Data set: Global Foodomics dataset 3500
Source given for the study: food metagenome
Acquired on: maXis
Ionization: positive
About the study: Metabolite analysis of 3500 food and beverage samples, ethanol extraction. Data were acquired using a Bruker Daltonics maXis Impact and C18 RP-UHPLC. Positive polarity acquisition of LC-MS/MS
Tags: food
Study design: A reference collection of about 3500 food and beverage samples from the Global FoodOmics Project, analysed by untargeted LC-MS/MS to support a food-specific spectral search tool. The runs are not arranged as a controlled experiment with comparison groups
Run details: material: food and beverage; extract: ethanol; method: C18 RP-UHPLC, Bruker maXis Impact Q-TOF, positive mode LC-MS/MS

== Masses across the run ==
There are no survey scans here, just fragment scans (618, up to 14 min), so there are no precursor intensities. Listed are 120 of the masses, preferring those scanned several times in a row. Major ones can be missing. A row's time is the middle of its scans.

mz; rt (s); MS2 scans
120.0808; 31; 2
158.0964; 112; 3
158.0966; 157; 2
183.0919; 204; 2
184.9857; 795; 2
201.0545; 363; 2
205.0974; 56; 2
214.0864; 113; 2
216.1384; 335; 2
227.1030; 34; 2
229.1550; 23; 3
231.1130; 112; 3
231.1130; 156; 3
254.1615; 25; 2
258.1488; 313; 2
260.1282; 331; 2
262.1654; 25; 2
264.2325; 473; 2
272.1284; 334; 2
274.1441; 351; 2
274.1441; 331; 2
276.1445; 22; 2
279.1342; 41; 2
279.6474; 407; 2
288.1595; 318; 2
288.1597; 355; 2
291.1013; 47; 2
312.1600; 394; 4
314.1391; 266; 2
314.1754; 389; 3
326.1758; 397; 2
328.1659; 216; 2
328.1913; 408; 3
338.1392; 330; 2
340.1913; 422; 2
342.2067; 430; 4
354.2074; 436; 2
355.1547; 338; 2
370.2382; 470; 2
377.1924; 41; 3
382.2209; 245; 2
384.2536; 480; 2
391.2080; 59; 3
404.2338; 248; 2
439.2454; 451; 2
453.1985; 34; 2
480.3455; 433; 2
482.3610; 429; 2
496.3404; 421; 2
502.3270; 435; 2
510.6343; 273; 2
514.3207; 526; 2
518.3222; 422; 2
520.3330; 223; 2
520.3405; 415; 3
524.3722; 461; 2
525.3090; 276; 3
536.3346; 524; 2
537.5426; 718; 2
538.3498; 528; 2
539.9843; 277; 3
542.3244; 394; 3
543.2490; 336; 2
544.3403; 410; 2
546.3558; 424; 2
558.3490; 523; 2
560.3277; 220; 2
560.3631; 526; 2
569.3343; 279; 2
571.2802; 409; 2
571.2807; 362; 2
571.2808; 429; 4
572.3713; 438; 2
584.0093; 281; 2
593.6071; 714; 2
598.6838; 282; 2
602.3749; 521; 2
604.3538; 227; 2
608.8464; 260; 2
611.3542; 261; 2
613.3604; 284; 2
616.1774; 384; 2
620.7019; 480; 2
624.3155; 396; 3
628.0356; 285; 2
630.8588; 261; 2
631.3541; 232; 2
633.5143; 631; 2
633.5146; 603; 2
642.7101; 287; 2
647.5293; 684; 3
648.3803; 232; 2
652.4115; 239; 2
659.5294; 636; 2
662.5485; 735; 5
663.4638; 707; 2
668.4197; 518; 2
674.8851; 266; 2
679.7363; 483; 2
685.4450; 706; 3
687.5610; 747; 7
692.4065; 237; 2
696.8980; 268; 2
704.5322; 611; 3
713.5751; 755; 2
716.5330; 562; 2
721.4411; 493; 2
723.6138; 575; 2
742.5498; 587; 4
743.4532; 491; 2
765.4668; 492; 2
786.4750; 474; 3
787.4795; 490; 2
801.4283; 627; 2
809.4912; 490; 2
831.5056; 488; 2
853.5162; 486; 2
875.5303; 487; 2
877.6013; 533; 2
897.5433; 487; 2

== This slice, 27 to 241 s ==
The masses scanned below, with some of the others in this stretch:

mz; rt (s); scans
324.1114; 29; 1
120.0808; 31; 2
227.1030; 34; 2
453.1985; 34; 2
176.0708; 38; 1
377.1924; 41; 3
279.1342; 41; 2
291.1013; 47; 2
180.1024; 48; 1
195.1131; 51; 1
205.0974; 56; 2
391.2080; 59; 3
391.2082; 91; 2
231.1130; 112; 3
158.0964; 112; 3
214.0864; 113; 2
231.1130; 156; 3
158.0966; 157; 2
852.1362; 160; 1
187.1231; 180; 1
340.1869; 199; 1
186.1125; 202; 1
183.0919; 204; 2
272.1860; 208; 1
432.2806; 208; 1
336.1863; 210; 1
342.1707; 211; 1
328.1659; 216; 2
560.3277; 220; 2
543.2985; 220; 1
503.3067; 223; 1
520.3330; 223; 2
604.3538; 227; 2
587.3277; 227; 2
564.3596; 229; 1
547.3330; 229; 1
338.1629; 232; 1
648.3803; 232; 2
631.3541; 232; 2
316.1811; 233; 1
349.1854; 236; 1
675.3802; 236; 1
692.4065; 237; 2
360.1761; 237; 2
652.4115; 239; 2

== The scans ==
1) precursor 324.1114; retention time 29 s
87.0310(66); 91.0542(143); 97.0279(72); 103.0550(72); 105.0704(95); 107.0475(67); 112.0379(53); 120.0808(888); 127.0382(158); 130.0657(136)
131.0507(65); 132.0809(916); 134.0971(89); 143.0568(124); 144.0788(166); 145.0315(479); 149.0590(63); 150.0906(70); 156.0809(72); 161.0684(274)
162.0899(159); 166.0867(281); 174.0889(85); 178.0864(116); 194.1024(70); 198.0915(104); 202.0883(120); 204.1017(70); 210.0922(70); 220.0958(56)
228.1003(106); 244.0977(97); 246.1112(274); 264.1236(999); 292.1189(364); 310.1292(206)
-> Ion formula probably C12H22NO7S+. Estimated probability 0.69.
Candidates for C12H21NO7S [M+H]+, with the chance of each: 0.41 C=CCSCC(NCC(=O)C(O)C(O)C(O)CO)C(=O)O; 0.08 C=CCSCC(NCC1(O)OCC(O)C(O)C1O)C(=O)O; 0.03 C=CCSCC(NC1(CO)OC(CO)C(O)C1O)C(=O)O; 0.48 other

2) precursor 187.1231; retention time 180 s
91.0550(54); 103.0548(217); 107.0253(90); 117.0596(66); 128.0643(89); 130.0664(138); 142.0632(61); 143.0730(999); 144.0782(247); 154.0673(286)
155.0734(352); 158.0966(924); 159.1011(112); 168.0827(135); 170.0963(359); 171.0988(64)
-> Mass differences fit NH3 to 170.0963. [M+H]+ of C12H14N2; best candidate, uncertain: Tetrahydroharman, CC1NCCc2c1[nH]c1ccccc21. Estimated probability 0.62.
Candidates for C12H14N2 [M+H]+, with the chance of each: 0.62 Tetrahydroharman, CC1NCCc2c1[nH]c1ccccc21; 0.06 1-methyl-2,3,4,5-tetrahydro-1H-pyrido[4,3-b]indole, CC1NCCc2[nH]c3ccccc3c21; 0.32 other

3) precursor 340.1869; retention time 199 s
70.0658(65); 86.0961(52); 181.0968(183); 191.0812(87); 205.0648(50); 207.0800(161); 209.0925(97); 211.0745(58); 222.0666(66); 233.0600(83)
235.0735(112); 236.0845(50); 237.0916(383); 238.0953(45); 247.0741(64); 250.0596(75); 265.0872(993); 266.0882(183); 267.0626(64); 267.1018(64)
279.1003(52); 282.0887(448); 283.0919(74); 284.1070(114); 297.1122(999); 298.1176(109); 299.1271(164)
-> The ion is C16H26N3O5+. A better scan would help confirm this. Much of the strong signal is not assigned to this ion.

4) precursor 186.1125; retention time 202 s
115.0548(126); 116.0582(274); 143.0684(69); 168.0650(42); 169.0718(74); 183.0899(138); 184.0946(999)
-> The ion is C9H16NO3+. A better scan would help confirm this. Much of the strong signal is not assigned to this ion.

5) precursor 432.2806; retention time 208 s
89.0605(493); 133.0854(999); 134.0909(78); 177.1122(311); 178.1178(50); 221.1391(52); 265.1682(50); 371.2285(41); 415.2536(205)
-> Mass differences fit NH3 to 415.2536. [M+NH4]+ of C18H38O10, probably Nonaethylene glycol, OCCOCCOCCOCCOCCOCCOCCOCCOCCO. Estimated probability 0.86. Likely class: Organooxygen compounds.
Candidates for C18H38O10 [M+NH4]+, with the chance of each: 0.86 Nonaethylene glycol, OCCOCCOCCOCCOCCOCCOCCOCCOCCO; 0.14 other

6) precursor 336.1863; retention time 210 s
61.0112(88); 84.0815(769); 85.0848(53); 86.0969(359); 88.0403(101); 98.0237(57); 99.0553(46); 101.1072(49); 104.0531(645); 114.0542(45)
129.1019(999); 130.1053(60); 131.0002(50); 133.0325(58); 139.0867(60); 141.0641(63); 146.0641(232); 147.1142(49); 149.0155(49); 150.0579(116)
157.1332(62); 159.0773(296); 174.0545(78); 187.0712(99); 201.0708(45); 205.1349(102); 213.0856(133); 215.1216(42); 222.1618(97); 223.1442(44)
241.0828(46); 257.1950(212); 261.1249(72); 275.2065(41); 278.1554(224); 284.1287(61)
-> By mass alone: 157.1332 C8H17N2O+, 139.0867 C7H11N2O+, 129.1019 C6H13N2O+, 98.0237 C4H4NO2+, 86.0969 C5H12N+. Possible markers: 86.0969 (leucine or isoleucine immonium).

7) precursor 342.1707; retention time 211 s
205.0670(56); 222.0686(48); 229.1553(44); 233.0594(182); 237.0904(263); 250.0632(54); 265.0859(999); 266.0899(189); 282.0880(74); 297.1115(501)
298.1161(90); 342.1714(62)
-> Mass differences fit C2H7N to 297.1115. The ion is C20H24NO4+. Estimated probability 1.00.

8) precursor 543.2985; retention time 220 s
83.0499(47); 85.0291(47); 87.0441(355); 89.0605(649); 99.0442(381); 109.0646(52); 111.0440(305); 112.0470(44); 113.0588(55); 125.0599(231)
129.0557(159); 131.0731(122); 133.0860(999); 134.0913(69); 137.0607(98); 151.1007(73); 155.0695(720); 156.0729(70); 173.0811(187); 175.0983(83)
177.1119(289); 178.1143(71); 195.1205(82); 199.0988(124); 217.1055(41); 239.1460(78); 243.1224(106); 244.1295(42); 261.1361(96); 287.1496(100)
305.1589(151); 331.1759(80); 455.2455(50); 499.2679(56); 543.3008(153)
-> By mass alone: 133.0860 C6H13O3+, 125.0599 C7H9O2+, 111.0440 C6H7O2+, 99.0442 C5H7O2+, 87.0441 C4H7O2+. Possible markers: 133.0860 (polyethylene glycol unit).

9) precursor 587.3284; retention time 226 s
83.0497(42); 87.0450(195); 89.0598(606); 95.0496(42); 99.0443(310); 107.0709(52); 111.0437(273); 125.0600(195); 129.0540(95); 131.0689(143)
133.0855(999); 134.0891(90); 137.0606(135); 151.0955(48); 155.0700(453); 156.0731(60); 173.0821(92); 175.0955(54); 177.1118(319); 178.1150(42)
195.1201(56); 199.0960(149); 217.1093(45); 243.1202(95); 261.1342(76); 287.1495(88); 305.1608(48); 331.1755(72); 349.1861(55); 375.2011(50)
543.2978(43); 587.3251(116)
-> Likely formula C26H50O14 ([M+H]+, ion C26H51O14+). Estimated probability 0.71.

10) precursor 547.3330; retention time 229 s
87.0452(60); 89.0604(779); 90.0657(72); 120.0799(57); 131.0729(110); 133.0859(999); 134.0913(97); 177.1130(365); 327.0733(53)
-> [M+H]+ of C24H50O13, probably dodecaethylene glycol, OCCOCCOCCOCCOCCOCCOCCOCCOCCOCCOCCOCCO. Estimated probability 0.82. Likely class: Organooxygen compounds.
Candidates for C24H50O13 [M+H]+, with the chance of each: 0.82 dodecaethylene glycol, OCCOCCOCCOCCOCCOCCOCCOCCOCCOCCOCCOCCO; 0.18 other

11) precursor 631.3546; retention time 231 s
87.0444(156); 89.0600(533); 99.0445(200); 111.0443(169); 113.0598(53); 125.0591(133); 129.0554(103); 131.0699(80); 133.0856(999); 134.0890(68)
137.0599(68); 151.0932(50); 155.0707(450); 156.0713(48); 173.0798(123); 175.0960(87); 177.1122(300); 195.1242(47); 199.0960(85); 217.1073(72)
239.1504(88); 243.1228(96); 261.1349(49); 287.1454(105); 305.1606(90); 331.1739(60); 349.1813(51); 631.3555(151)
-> Likely formula C28H54O15 ([M+H]+, ion C28H55O15+). Estimated probability 0.75.
Candidates for C28H54O15 [M+H]+, with the chance of each: 0.05 OCCOCCOCCOCCOCCOCCOC1COC2C(OCCOCCOCCOCCOCCO)COC12 (in silico); 0.04 O=C(O)CCCCC(=O)OCCOCCOCCOCCOCCOCCOCCOCCOCCOCCOCCO; 0.03 O=C(CCCCC(=O)OCCOCCOCCOCCOCCOCCO)OCCOCCOCCOCCOCCO (in silico); 0.88 other

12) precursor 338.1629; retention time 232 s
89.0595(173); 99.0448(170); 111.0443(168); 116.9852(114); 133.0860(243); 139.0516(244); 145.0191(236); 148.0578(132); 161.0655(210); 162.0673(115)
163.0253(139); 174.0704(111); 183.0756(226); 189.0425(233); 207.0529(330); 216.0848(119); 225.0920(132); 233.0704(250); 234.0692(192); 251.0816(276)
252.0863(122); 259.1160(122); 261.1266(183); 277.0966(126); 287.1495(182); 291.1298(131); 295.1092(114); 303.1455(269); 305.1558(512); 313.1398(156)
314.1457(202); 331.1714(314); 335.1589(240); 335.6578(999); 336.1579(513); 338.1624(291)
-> By mass alone: 133.0860 C6H13O3+, 111.0443 C6H7O2+, 89.0595 C4H9O2+. Possible markers: 133.0860 (polyethylene glycol unit), 89.0595 (polyethylene glycol unit).

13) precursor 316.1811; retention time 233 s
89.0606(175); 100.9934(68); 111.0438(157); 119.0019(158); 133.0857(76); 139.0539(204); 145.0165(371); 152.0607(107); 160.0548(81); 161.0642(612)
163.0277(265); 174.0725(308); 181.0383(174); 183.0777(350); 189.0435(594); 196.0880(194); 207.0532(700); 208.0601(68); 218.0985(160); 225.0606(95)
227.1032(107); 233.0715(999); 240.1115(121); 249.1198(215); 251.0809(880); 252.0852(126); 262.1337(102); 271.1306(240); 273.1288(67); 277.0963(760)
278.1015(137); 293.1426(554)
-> Reads as calcium adduct ion (CaC15H29N2ONa+). Estimated probability 0.69.

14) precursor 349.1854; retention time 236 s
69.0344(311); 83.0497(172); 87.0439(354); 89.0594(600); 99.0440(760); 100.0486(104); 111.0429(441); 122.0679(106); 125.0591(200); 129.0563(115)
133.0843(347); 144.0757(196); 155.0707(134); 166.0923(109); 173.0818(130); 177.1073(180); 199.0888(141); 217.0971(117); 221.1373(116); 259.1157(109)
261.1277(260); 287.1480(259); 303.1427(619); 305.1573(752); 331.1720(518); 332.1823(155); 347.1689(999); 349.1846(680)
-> Mass differences fit C2H6O to 303.1427. By mass alone: 155.0707 C8H11O3+, 99.0440 C5H7O2+, 89.0594 C4H9O2+, 87.0439 C4H7O2+, 83.0497 C5H7O+. Possible markers: 89.0594 (polyethylene glycol unit).

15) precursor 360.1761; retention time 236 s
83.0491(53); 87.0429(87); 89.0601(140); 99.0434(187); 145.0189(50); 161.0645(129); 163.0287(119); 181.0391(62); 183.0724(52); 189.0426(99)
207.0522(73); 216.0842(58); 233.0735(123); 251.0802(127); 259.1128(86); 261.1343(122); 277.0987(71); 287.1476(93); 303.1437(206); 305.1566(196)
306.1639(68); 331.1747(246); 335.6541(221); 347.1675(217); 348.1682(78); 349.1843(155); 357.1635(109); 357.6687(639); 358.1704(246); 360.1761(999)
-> By mass alone: 89.0601 C4H9O2+, 83.0491 C5H7O+. Possible markers: 89.0601 (polyethylene glycol unit).

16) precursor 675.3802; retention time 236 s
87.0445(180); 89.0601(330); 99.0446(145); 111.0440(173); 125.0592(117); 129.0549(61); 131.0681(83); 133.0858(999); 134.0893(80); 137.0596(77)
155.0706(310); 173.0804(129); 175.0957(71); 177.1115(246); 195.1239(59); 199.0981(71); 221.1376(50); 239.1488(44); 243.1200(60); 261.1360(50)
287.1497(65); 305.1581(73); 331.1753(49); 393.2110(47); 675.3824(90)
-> The ion is C30H59O16+. This ion alone may not settle the call. Estimated probability 0.92.

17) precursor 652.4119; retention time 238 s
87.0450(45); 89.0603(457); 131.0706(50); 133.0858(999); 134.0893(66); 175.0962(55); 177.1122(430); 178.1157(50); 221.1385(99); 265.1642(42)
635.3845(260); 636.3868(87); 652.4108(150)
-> Mass differences fit NH3 to 635.3845. [M+NH4]+ of C28H58O15, probably HO-PEG14-OH, OCCOCCOCCOCCOCCOCCOCCOCCOCCOCCOCCOCCOCCOCCO. Estimated probability 0.86. Likely class: Organooxygen compounds.
Candidates for C28H58O15 [M+NH4]+, with the chance of each: 0.86 HO-PEG14-OH, OCCOCCOCCOCCOCCOCCOCCOCCOCCOCCOCCOCCOCCOCCO; 0.14 other

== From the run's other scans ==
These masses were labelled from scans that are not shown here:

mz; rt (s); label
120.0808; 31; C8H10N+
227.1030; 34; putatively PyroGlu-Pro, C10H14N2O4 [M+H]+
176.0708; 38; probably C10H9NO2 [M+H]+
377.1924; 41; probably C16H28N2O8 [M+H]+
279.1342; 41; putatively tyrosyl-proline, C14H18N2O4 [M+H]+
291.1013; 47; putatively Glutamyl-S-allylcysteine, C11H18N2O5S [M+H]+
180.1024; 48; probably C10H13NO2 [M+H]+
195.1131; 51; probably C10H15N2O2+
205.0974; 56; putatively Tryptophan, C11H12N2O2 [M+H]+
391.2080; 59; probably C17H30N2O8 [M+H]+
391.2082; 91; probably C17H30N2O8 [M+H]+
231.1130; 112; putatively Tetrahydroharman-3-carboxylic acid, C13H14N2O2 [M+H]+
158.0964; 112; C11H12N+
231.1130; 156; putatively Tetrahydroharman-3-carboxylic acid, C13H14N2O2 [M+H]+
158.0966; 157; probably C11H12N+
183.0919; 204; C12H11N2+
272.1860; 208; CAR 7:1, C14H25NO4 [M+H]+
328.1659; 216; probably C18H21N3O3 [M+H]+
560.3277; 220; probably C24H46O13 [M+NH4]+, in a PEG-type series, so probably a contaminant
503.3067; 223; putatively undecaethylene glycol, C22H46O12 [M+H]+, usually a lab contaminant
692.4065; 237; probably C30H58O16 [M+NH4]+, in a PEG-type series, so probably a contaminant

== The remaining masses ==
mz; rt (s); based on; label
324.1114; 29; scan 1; tentatively C12H22NO7S+
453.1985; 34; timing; probably [2M+H]+ of the molecule that gives 227.1030 (putatively PyroGlu-Pro)
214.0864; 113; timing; probably [M+H-NH3]+ of the molecule that gives 231.1130 (putatively Tetrahydroharman-3-carboxylic acid)
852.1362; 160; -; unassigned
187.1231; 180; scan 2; tentatively Tetrahydroharman, C12H14N2 [M+H]+
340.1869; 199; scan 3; probably C16H26N3O5+ (the spectrum may be mixed)
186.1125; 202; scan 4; probably C9H16NO3+ (the spectrum may be mixed)
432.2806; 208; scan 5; likely Nonaethylene glycol, C18H38O10 [M+NH4]+, usually a lab contaminant
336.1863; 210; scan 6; unassigned
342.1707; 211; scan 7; C20H24NO4+
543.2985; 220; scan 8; unassigned
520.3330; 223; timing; probably [M+NH4]+ of the molecule that gives 503.3067 (putatively undecaethylene glycol), usually a lab contaminant
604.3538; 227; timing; probably [M+NH4]+ of the molecule that gives 587.3277 (C26H50O14)
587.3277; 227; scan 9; probably C26H50O14 [M+H]+
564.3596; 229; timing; probably [M+NH4]+ of the molecule that gives 547.3330 (likely dodecaethylene glycol), usually a lab contaminant
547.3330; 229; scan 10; likely dodecaethylene glycol, C24H50O13 [M+H]+, usually a lab contaminant
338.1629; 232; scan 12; unassigned
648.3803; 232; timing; probably [M+NH4]+ of the molecule that gives 631.3541 (C28H54O15)
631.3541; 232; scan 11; probably C28H54O15 [M+H]+
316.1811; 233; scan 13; probably a calcium adduct ion
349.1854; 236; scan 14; unassigned
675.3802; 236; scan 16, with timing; probably [M+H]+ of the molecule that gives 692.4065 (C30H58O16), in a PEG-type series, so probably a contaminant
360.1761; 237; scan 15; unassigned
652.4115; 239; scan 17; likely HO-PEG14-OH, C28H58O15 [M+NH4]+, usually a lab contaminant

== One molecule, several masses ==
- At 34 s, 2 masses probably come from one molecule, putatively PyroGlu-Pro (C10H14N2O4): 227.1030 [M+H]+ and 453.1985 [2M+H]+.
- At 112 s, 2 masses probably come from one molecule, putatively Tetrahydroharman-3-carboxylic acid (C13H14N2O2): 231.1130 [M+H]+ and 214.0864 [M+H-NH3]+.
- At 223 s, 2 masses probably come from one molecule, putatively undecaethylene glycol (C22H46O12), usually a lab contaminant: 503.3067 [M+H]+ and 520.3330 [M+NH4]+.
- At 227 s, 2 masses probably come from one molecule, C26H50O14: 587.3277 [M+H]+ and 604.3538 [M+NH4]+.
- At 229 s, 2 masses probably come from one molecule, likely dodecaethylene glycol (C24H50O13), usually a lab contaminant: 547.3330 [M+H]+ and 564.3596 [M+NH4]+.
- At 232 s, 2 masses probably come from one molecule, C28H54O15: 631.3541 [M+H]+ and 648.3803 [M+NH4]+.
- At 237 s, 2 masses probably come from one molecule, C30H58O16, in a PEG-type series, so probably a contaminant: 692.4065 [M+NH4]+ and 675.3802 [M+H]+.